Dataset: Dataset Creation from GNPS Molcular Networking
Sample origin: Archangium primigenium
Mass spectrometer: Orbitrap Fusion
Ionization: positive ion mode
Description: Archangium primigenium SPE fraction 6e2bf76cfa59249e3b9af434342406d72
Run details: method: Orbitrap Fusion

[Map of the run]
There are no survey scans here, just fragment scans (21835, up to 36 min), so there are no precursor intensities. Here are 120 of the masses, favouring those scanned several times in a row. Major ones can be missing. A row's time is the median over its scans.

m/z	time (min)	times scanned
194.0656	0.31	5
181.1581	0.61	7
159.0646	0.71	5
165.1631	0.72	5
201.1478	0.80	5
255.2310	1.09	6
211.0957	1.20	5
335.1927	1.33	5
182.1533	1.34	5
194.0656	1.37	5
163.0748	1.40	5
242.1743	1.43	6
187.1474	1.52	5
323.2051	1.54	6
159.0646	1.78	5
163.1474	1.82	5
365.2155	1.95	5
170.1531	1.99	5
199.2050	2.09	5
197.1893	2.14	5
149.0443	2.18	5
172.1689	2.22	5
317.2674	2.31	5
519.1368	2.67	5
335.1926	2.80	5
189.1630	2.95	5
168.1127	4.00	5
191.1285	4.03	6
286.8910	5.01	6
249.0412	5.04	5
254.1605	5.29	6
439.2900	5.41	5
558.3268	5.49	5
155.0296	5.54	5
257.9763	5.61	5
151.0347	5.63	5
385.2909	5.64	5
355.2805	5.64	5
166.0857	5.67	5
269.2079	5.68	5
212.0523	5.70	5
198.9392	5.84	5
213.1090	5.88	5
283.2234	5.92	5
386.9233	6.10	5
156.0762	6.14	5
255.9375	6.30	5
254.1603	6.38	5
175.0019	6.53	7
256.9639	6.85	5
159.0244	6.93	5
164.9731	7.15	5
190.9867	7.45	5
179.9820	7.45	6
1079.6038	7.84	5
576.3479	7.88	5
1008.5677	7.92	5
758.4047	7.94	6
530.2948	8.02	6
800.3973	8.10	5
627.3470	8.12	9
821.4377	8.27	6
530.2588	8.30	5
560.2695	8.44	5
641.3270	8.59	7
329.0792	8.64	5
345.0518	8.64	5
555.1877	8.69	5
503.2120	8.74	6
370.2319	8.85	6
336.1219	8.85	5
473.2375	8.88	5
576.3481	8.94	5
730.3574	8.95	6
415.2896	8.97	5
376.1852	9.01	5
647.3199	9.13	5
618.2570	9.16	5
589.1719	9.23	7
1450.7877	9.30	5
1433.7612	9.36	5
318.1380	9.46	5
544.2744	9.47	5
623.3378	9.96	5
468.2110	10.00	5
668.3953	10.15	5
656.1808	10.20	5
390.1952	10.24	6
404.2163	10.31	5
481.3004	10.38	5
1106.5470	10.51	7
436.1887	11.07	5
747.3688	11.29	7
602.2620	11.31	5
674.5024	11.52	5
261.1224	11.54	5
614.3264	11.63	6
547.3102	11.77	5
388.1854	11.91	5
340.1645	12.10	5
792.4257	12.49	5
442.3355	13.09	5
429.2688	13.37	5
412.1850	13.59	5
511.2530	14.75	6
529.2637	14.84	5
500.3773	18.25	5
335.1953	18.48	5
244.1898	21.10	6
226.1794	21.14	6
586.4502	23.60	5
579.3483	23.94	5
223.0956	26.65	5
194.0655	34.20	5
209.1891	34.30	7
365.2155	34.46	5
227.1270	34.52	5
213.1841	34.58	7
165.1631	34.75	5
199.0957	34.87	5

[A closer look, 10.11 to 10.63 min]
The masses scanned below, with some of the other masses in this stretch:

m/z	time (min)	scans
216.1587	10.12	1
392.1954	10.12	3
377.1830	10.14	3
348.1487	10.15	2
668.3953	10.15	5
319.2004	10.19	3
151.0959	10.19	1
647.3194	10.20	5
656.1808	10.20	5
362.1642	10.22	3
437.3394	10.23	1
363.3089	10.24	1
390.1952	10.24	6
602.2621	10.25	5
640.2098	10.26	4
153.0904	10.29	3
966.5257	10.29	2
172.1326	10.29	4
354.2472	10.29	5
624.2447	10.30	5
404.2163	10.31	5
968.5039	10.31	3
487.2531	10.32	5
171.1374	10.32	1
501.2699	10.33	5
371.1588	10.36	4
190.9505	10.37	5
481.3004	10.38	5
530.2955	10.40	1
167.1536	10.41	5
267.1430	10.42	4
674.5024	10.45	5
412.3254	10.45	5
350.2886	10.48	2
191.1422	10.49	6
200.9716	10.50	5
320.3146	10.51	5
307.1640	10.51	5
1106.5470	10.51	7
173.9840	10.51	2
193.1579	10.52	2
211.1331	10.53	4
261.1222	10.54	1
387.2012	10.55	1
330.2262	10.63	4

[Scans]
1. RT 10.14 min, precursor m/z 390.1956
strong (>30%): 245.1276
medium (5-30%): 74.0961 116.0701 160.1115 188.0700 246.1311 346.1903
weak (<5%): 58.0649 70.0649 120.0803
By mass alone: 160.1115 C11H14N+, 116.0701 C5H10NO2+, 74.0961 C4H12N+.

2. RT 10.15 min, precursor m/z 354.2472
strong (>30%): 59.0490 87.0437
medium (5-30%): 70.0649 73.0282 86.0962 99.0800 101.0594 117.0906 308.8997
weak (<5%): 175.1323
Ion formula probably C16H36NO7+. Confidence 0.83.
Fragment ions: m/z 175.1323 C9H19O3+ | m/z 117.0906 C6H13O2+ | m/z 101.0594 C5H9O2+ | m/z 99.0800 C6H11O+ | m/z 87.0437 C4H7O2+ | m/z 73.0282 C3H5O2+ | m/z 59.0490 C3H7O+

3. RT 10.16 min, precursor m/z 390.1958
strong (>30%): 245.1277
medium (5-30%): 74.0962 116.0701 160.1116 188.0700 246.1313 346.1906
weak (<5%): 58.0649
By mass alone: 160.1116 C11H14N+, 116.0701 C5H10NO2+, 74.0962 C4H12N+.

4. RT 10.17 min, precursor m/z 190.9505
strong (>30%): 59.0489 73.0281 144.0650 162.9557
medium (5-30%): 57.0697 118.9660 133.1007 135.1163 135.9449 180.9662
Precursor loses CO to 162.9557.

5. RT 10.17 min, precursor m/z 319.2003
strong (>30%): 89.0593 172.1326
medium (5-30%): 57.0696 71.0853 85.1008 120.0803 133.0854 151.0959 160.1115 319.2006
C18H27N2O3+; most likely C18H26N2O3 as [M+H]+. No structure assigned. Confidence 0.83.
Fragment ions: m/z 319.2006 C18H27N2O3+ (precursor) | m/z 172.1326 C9H18NO2+ | m/z 160.1115 C11H14N+ | m/z 120.0803 C8H10N+ | m/z 85.1008 C6H13+ | m/z 71.0853 C5H11+ | m/z 57.0696 C4H9+

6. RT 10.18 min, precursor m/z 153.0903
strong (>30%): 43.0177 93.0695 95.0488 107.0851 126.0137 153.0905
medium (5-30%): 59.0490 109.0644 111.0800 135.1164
C9H13O2+; most likely C9H12O2 as [M+H]+. No structure assigned. Confidence 0.94.
Fragment ions: m/z 153.0905 C9H13O2+ (precursor) | m/z 111.0800 C7H11O+ (C2H2O lost) | m/z 109.0644 C7H9O+ (C2H4O lost) | m/z 107.0851 C8H11+ (CH2O2 lost) | m/z 95.0488 C6H7O+ (C3H6O lost) | m/z 93.0695 C7H9+ (C2H4O2 lost) | m/z 59.0490 C3H7O+ (C6H6O lost) | m/z 43.0177 C2H3O+

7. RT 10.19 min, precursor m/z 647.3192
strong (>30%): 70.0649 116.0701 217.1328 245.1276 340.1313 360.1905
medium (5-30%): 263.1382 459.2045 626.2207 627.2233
C31H47N6O7S+; most likely C31H43N5O7S as [M+NH4]+. No structure assigned. Confidence 0.90.
Fragment ions: m/z 459.2045 C23H31N4O4S+ | m/z 263.1382 C14H19N2O3+ | m/z 245.1276 C14H17N2O2+ | m/z 217.1328 C13H17N2O+ | m/z 116.0701 C5H10NO2+ | m/z 70.0649 C4H8N+

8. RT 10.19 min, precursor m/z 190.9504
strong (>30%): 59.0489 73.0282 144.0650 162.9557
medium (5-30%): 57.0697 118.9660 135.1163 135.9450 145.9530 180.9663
Precursor loses CO to 162.9557.

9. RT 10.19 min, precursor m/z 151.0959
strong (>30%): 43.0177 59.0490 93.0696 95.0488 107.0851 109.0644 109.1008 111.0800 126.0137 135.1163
C6H15O4+; most likely C6H14O4 as [M+H]+. No structure assigned. Some main peaks are unassigned, so the spectrum may be mixed.

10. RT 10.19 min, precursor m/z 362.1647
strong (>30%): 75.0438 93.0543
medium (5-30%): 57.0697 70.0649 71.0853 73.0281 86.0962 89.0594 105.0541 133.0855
Ranked ion formulas (unconfirmed): C12H28NO11+ 0.72. Under C12H28NO11+: assigned product ions: 133.0855 C6H13O3+, 105.0541 C4H9O3+, 93.0543 C3H9O3+, 89.0594 C4H9O2+, 75.0438 C3H7O2+, 73.0281 C3H5O2+, 71.0853 C5H11+, 57.0697 C4H9+.

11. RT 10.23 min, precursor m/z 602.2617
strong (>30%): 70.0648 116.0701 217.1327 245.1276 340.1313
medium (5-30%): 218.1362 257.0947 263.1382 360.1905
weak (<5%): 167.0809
C29H40N5O7S+; most likely C29H39N5O7S as [M+H]+. No structure assigned. Confidence 0.99. Likely class: Polypeptides.
Fragment ions: m/z 340.1313 C15H22N3O4S+ | m/z 263.1382 C14H19N2O3+ | m/z 245.1276 C14H17N2O2+ | m/z 217.1327 C13H17N2O+ | m/z 167.0809 C8H11N2O2+ | m/z 116.0701 C5H10NO2+ | m/z 70.0648 C4H8N+
Structure candidates for C29H39N5O7S [M+H]+, most likely first: CSCCC(NC(=O)C1CCC(=O)N1)C(=O)N1CCCC1C(=O)NC(Cc1ccccc1)C(=O)N1CCCC1C(=O)O (in silico): 0.21 | not listed: 0.79

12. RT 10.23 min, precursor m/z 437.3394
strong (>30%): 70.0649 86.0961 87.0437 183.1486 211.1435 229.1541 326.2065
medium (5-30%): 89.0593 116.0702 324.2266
By mass alone: 116.0702 C5H10NO2+, 89.0593 C4H9O2+, 87.0437 C4H7O2+, 86.0961 C5H12N+, 70.0649 C4H8N+. Possible markers: 89.0593 (polyethylene glycol unit), 86.0961 (leucine or isoleucine immonium), 70.0649 (proline immonium).

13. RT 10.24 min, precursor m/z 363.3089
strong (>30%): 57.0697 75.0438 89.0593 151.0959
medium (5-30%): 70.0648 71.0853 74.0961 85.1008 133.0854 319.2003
By mass alone: 151.0959 C6H15O4+, 133.0854 C6H13O3+, 89.0593 C4H9O2+, 85.1008 C6H13+, 75.0438 C3H7O2+, 74.0961 C4H12N+, 71.0853 C5H11+, 70.0648 C4H8N+, 57.0697 C4H9+. Possible markers: 133.0854 (polyethylene glycol unit), 89.0593 (polyethylene glycol unit), 70.0648 (proline immonium).

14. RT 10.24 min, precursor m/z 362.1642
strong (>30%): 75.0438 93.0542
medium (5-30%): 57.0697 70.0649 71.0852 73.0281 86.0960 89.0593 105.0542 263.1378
Ranked ion formulas (unconfirmed): C12H28NO11+ 0.86. Under C12H28NO11+: assigned product ions: 105.0542 C4H9O3+, 93.0542 C3H9O3+, 89.0593 C4H9O2+, 75.0438 C3H7O2+, 73.0281 C3H5O2+, 71.0852 C5H11+, 57.0697 C4H9+.

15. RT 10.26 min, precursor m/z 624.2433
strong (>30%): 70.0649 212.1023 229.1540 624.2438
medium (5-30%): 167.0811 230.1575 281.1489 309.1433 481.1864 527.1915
Appears at about the same time as scan 11, and the two masses fit one molecule, C29H39N5O7S, as [M+H]+ there and [M+Na]+ here. The ion is then C29H39N5NaO7S+.
Fragment ions: m/z 624.2438 C29H39N5NaO7S+ (precursor) | m/z 527.1915 C24H32N4NaO6S+ (C5H7NO lost) | m/z 481.1864 C23H30N4NaO4S+ | m/z 309.1433 C15H21N2O5+ | m/z 281.1489 C14H21N2O4+ | m/z 229.1540 C11H21N2O3+ | m/z 212.1023 C9H14N3O3+ | m/z 167.0811 C8H11N2O2+ | m/z 70.0649 C4H8N+

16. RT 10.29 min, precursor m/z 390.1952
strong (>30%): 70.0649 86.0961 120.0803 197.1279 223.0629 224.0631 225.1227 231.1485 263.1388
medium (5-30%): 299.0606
By mass alone: 120.0803 C8H10N+, 86.0961 C5H12N+, 70.0649 C4H8N+. Possible markers: 120.0803 (phenylalanine immonium), 86.0961 (leucine or isoleucine immonium), 70.0649 (proline immonium).

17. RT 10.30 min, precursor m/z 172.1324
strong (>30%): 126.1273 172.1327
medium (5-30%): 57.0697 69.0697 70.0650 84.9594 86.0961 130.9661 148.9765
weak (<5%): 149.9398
C9H18NO2+; most likely C9H17NO2 as [M+H]+. No structure assigned. Confidence 0.97. Likely class: Carboxylic acids and derivatives.
Fragment ions: m/z 172.1327 C9H18NO2+ (precursor) | m/z 126.1273 C8H16N+ (CH2O2 lost) | m/z 86.0961 C5H12N+ (C4H6O2 lost) | m/z 70.0650 C4H8N+ | m/z 69.0697 C5H9+ | m/z 57.0697 C4H9+

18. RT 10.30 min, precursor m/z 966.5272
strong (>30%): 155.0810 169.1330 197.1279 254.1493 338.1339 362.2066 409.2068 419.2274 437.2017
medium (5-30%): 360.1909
By mass alone: 169.1330 C9H17N2O+, 155.0810 C7H11N2O2+.

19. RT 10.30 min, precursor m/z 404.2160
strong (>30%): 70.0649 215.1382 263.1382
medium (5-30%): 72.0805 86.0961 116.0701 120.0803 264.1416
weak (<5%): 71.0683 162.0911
C21H30N3O5+; most likely C21H29N3O5 as [M+H]+. No structure assigned. Confidence 1.00.
Fragment ions: m/z 263.1382 C14H19N2O3+ | m/z 215.1382 C10H19N2O3+ | m/z 162.0911 C10H12NO+ | m/z 120.0803 C8H10N+ | m/z 116.0701 C5H10NO2+ | m/z 86.0961 C5H12N+ | m/z 72.0805 C4H10N+ | m/z 70.0649 C4H8N+

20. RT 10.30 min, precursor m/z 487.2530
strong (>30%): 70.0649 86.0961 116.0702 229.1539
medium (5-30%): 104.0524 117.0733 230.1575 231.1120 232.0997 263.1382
Ion formula probably C25H35N4O6+. Confidence 0.66.
Fragment ions: m/z 263.1382 C14H19N2O3+ | m/z 231.1120 C13H15N2O2+ | m/z 229.1539 C11H21N2O3+ | m/z 116.0702 C5H10NO2+ | m/z 86.0961 C5H12N+ | m/z 70.0649 C4H8N+
Structure candidates for C25H34N4O6 [M+H]+, most likely first: CC(C)CC(NC(=O)C(Cc1ccccc1)NC(=O)C1CCC(=O)N1)C(=O)N1CCCC1C(=O)O (in silico): 0.14 | not listed: 0.86

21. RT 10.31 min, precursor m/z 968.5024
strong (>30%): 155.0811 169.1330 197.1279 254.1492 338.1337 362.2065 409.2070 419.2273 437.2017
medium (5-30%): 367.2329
By mass alone: 169.1330 C9H17N2O+, 155.0811 C7H11N2O2+.

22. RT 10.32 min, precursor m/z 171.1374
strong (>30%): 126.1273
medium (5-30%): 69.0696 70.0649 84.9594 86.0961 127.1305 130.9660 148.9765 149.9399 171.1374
By mass alone: 126.1273 C8H16N+, 69.0696 C5H9+.

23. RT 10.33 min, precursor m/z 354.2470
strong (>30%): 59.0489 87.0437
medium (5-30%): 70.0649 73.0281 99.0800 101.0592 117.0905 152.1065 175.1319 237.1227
Ion formula probably C16H36NO7+. Confidence 0.83.
Fragment ions: m/z 175.1319 C9H19O3+ | m/z 152.1065 C9H14NO+ | m/z 117.0905 C6H13O2+ | m/z 101.0592 C5H9O2+ | m/z 99.0800 C6H11O+ | m/z 87.0437 C4H7O2+ | m/z 73.0281 C3H5O2+ | m/z 59.0489 C3H7O+

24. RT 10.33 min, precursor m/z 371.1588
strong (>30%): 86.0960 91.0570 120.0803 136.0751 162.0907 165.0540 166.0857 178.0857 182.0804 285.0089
[M+H]+ of C20H22N2O5; a weak lead is CC(=O)NC(Cc1ccccc1)C(=O)NC(Cc1ccc(O)cc1)C(=O)O or something close to it. Confidence 0.52. Likely class: Carboxylic acids and derivatives.
Fragment ions: m/z 182.0804 C9H12NO3+ | m/z 178.0857 C10H12NO2+ | m/z 166.0857 C9H12NO2+ | m/z 165.0540 C9H9O3+ | m/z 162.0907 C10H12NO+ | m/z 136.0751 C8H10NO+ | m/z 120.0803 C8H10N+ | m/z 86.0960 C5H12N+
Structure candidates for C20H22N2O5 [M+H]+, most likely first: CC(=O)NC(Cc1ccccc1)C(=O)NC(Cc1ccc(O)cc1)C(=O)O: 0.16 | not listed: 0.84

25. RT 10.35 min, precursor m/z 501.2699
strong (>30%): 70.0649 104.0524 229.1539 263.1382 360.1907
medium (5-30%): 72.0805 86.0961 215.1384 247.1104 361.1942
By mass alone: 86.0961 C5H12N+, 72.0805 C4H10N+, 70.0649 C4H8N+. Possible markers: 70.0649 (proline immonium).

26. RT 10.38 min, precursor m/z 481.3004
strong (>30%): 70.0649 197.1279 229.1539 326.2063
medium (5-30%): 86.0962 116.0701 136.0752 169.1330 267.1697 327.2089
C24H41N4O6+; most likely C24H40N4O6 as [M+H]+. No structure assigned. Confidence 0.99. Likely class: Polypeptides.
Fragment ions: m/z 326.2063 C16H28N3O4+ | m/z 267.1697 C14H23N2O3+ | m/z 229.1539 C11H21N2O3+ | m/z 197.1279 C10H17N2O2+ | m/z 169.1330 C9H17N2O+ | m/z 136.0752 C8H10NO+ | m/z 116.0701 C5H10NO2+ | m/z 86.0962 C5H12N+ | m/z 70.0649 C4H8N+

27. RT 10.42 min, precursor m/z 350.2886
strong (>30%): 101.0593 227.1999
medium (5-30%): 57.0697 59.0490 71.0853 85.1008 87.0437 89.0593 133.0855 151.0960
C18H40NO5+; most likely C18H36O5 as [M+NH4]+. No structure assigned. Confidence 0.90.
Fragment ions: m/z 151.0960 C6H15O4+ | m/z 101.0593 C5H9O2+ | m/z 87.0437 C4H7O2+ | m/z 85.1008 C6H13+ | m/z 71.0853 C5H11+ | m/z 59.0490 C3H7O+ | m/z 57.0697 C4H9+
Structure candidates for C18H36O5 [M+NH4]+, most likely first: 2-[2-(2-hydroxyethoxy)ethoxy]ethyl dodecanoate, CCCCCCCCCCCC(=O)OCCOCCOCCO: 0.23 | not listed: 0.77

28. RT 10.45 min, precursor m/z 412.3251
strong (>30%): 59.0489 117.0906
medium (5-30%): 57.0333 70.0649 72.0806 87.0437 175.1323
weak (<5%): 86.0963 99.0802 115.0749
C20H46NO7+; most likely C20H42O7 as [M+NH4]+. No structure assigned. Confidence 0.96. Likely class: Organooxygen compounds.
Fragment ions: m/z 175.1323 C9H19O3+ | m/z 117.0906 C6H13O2+ | m/z 87.0437 C4H7O2+ | m/z 59.0489 C3H7O+ | m/z 57.0333 C3H5O+
Structure candidates for C20H42O7 [M+NH4]+, most likely first: CCOC(C)COC(C)COC(C)COC(C)COC(C)COC(C)CO: 0.11 | CCOCC(C)OCC(C)OCC(C)OCC(C)OCC(C)OCC(C)O: 0.11 | not listed: 0.78

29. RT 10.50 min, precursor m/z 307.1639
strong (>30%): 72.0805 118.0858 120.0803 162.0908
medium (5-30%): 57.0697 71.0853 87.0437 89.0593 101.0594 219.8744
Likely acetyl-phenylalanylvaline, CC(=O)NC(Cc1ccccc1)C(=O)NC(C(=O)O)C(C)C or a close isomer (C16H22N2O4, [M+H]+). Confidence 0.81. Likely class: Carboxylic acids and derivatives.
Fragment ions: m/z 162.0908 C10H12NO+ | m/z 120.0803 C8H10N+ | m/z 118.0858 C5H12NO2+ | m/z 101.0594 C5H9O2+ | m/z 87.0437 C4H7O2+ | m/z 72.0805 C4H10N+ | m/z 71.0853 C5H11+ | m/z 57.0697 C4H9+

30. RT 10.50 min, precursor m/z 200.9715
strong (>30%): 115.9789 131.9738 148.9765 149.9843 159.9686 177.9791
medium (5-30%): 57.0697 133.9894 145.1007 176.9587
Reads as inorganic or metal-containing ion. Confidence 0.80.

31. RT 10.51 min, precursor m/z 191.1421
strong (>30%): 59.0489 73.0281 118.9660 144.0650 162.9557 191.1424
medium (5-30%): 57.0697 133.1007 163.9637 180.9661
Ion formula probably C13H19O+. Some main peaks are unassigned, so the spectrum may be mixed.

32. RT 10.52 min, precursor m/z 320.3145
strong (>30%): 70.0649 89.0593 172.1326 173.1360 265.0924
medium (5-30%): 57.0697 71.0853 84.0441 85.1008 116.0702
Ion formula probably C18H42NO3+.

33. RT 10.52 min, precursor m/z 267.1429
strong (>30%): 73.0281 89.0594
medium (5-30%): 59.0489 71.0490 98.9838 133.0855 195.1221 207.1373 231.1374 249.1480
C11H23O7+; most likely C11H22O7 as [M+H]+. No structure assigned. Confidence 0.80.
Fragment ions: m/z 195.1221 C8H19O5+ (C3H4O2 lost) | m/z 133.0855 C6H13O3+ | m/z 89.0594 C4H9O2+ | m/z 73.0281 C3H5O2+ | m/z 71.0490 C4H7O+ | m/z 59.0489 C3H7O+

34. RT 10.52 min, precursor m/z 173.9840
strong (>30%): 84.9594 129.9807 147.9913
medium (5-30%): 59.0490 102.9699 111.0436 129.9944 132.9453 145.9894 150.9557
Precursor loses CO2 to 129.9944.

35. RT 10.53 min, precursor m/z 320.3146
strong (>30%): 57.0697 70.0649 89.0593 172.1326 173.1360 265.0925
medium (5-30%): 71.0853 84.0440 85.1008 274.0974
Ion formula probably C18H42NO3+.

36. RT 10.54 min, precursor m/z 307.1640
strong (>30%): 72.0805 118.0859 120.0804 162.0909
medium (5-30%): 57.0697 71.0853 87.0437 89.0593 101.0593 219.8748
Likely acetyl-phenylalanylvaline, CC(=O)NC(Cc1ccccc1)C(=O)NC(C(=O)O)C(C)C or a close isomer (C16H22N2O4, [M+H]+). Confidence 0.81. Likely class: Carboxylic acids and derivatives.
Fragment ions: m/z 162.0909 C10H12NO+ | m/z 120.0804 C8H10N+ | m/z 118.0859 C5H12NO2+ | m/z 101.0593 C5H9O2+ | m/z 87.0437 C4H7O2+ | m/z 72.0805 C4H10N+ | m/z 71.0853 C5H11+ | m/z 57.0697 C4H9+

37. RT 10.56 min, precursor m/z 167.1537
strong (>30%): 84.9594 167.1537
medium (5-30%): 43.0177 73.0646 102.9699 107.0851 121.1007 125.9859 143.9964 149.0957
Ion formula probably C10H19N2+. The call may need more than this one scan. Some main peaks are unassigned, so the spectrum may be mixed.

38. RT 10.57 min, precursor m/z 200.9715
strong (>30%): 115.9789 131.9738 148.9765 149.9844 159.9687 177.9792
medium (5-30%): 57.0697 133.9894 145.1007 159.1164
Reads as inorganic or metal-containing ion. Confidence 0.80.

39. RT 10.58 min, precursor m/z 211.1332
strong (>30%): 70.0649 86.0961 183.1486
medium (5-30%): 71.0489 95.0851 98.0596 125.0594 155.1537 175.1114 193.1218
Precursor loses H2O to 193.1218. By mass alone: 125.0594 C7H9O2+, 95.0851 C7H11+, 86.0961 C5H12N+, 71.0489 C4H7O+. Possible markers: 86.0961 (leucine or isoleucine immonium).

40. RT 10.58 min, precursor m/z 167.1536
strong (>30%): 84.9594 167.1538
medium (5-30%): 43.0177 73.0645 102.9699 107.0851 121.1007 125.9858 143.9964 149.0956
Ion formula probably C10H19N2+. The call may need more than this one scan. Some main peaks are unassigned, so the spectrum may be mixed.

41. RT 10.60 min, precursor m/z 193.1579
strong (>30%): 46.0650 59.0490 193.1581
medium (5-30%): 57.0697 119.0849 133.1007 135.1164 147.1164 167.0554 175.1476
C13H21O+; most likely C13H20O as [M+H]+. No structure assigned. Confidence 0.80.
Fragment ions: m/z 193.1581 C13H21O+ (precursor) | m/z 175.1476 C13H19+ (H2O lost) | m/z 147.1164 C11H15+ (C2H6O lost) | m/z 135.1164 C10H15+ (C3H6O lost) | m/z 133.1007 C10H13+ (C3H8O lost) | m/z 119.0849 C9H11+ (C4H10O lost) | m/z 59.0490 C3H7O+ | m/z 57.0697 C4H9+

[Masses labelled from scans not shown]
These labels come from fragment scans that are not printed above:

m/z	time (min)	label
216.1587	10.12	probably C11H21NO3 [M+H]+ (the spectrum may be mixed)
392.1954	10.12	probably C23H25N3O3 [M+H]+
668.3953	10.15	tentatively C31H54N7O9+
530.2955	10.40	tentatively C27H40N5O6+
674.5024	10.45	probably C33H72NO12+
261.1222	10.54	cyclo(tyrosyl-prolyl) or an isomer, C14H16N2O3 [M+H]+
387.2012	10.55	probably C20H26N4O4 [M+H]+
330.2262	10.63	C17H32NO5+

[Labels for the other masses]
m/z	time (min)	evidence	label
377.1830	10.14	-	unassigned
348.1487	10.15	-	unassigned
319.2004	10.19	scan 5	probably C18H26N2O3 [M+H]+
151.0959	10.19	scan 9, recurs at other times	probably C6H14O4 [M+H]+ (the spectrum may be mixed) (perhaps background, or a peak's tail)
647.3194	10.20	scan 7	probably C31H43N5O7S [M+NH4]+
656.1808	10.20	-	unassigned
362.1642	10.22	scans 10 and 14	unassigned
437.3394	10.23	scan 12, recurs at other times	unassigned (perhaps background, or a peak's tail)
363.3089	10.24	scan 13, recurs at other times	unassigned (perhaps background, or a peak's tail)
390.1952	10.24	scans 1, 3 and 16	unassigned
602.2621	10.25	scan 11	probably C29H39N5O7S [M+H]+
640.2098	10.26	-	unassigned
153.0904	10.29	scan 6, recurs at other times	probably C9H12O2 [M+H]+ (perhaps background, or a peak's tail)
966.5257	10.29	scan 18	unassigned
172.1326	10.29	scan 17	probably C9H17NO2 [M+H]+
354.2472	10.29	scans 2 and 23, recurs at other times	tentatively C16H36NO7+ (perhaps background, or a peak's tail)
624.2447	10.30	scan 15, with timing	probably [M+Na]+ of the molecule that gives 602.2621 (C29H39N5O7S)
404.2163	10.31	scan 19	probably C21H29N3O5 [M+H]+
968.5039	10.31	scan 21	unassigned
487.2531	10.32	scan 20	tentatively C25H35N4O6+
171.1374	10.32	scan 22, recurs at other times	unassigned (perhaps background, or a peak's tail)
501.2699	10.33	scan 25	unassigned
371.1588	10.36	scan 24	tentatively CC(=O)NC(Cc1ccccc1)C(=O)NC(Cc1ccc(O)cc1)C(=O)O or an isomer, C20H22N2O5 [M+H]+
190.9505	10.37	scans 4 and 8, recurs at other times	unassigned (perhaps background, or a peak's tail)
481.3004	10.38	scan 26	probably C24H40N4O6 [M+H]+
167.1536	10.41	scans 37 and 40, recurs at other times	tentatively C10H19N2+ (the spectrum may be mixed) (perhaps background, or a peak's tail)
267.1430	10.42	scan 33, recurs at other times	probably C11H22O7 [M+H]+ (perhaps background, or a peak's tail)
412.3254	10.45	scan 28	probably C20H42O7 [M+NH4]+
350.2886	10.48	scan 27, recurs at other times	probably C18H36O5 [M+NH4]+ (perhaps background, or a peak's tail)
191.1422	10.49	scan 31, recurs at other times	tentatively C13H19O+ (the spectrum may be mixed) (perhaps background, or a peak's tail)
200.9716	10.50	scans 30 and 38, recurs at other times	probably an inorganic or metal-containing ion (perhaps background, or a peak's tail)
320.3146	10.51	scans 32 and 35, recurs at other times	tentatively C18H42NO3+ (perhaps background, or a peak's tail)
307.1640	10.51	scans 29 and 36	likely acetyl-phenylalanylvaline or an isomer, C16H22N2O4 [M+H]+
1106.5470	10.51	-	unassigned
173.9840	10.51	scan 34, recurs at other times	unassigned (perhaps background, or a peak's tail)
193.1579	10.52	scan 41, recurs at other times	probably C13H20O [M+H]+ (perhaps background, or a peak's tail)
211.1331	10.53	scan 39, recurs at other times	unassigned (perhaps background, or a peak's tail)

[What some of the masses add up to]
- At 10.25 min, 2 masses probably come from one molecule, C29H39N5O7S: 602.2621 [M+H]+ and 624.2447 [M+Na]+.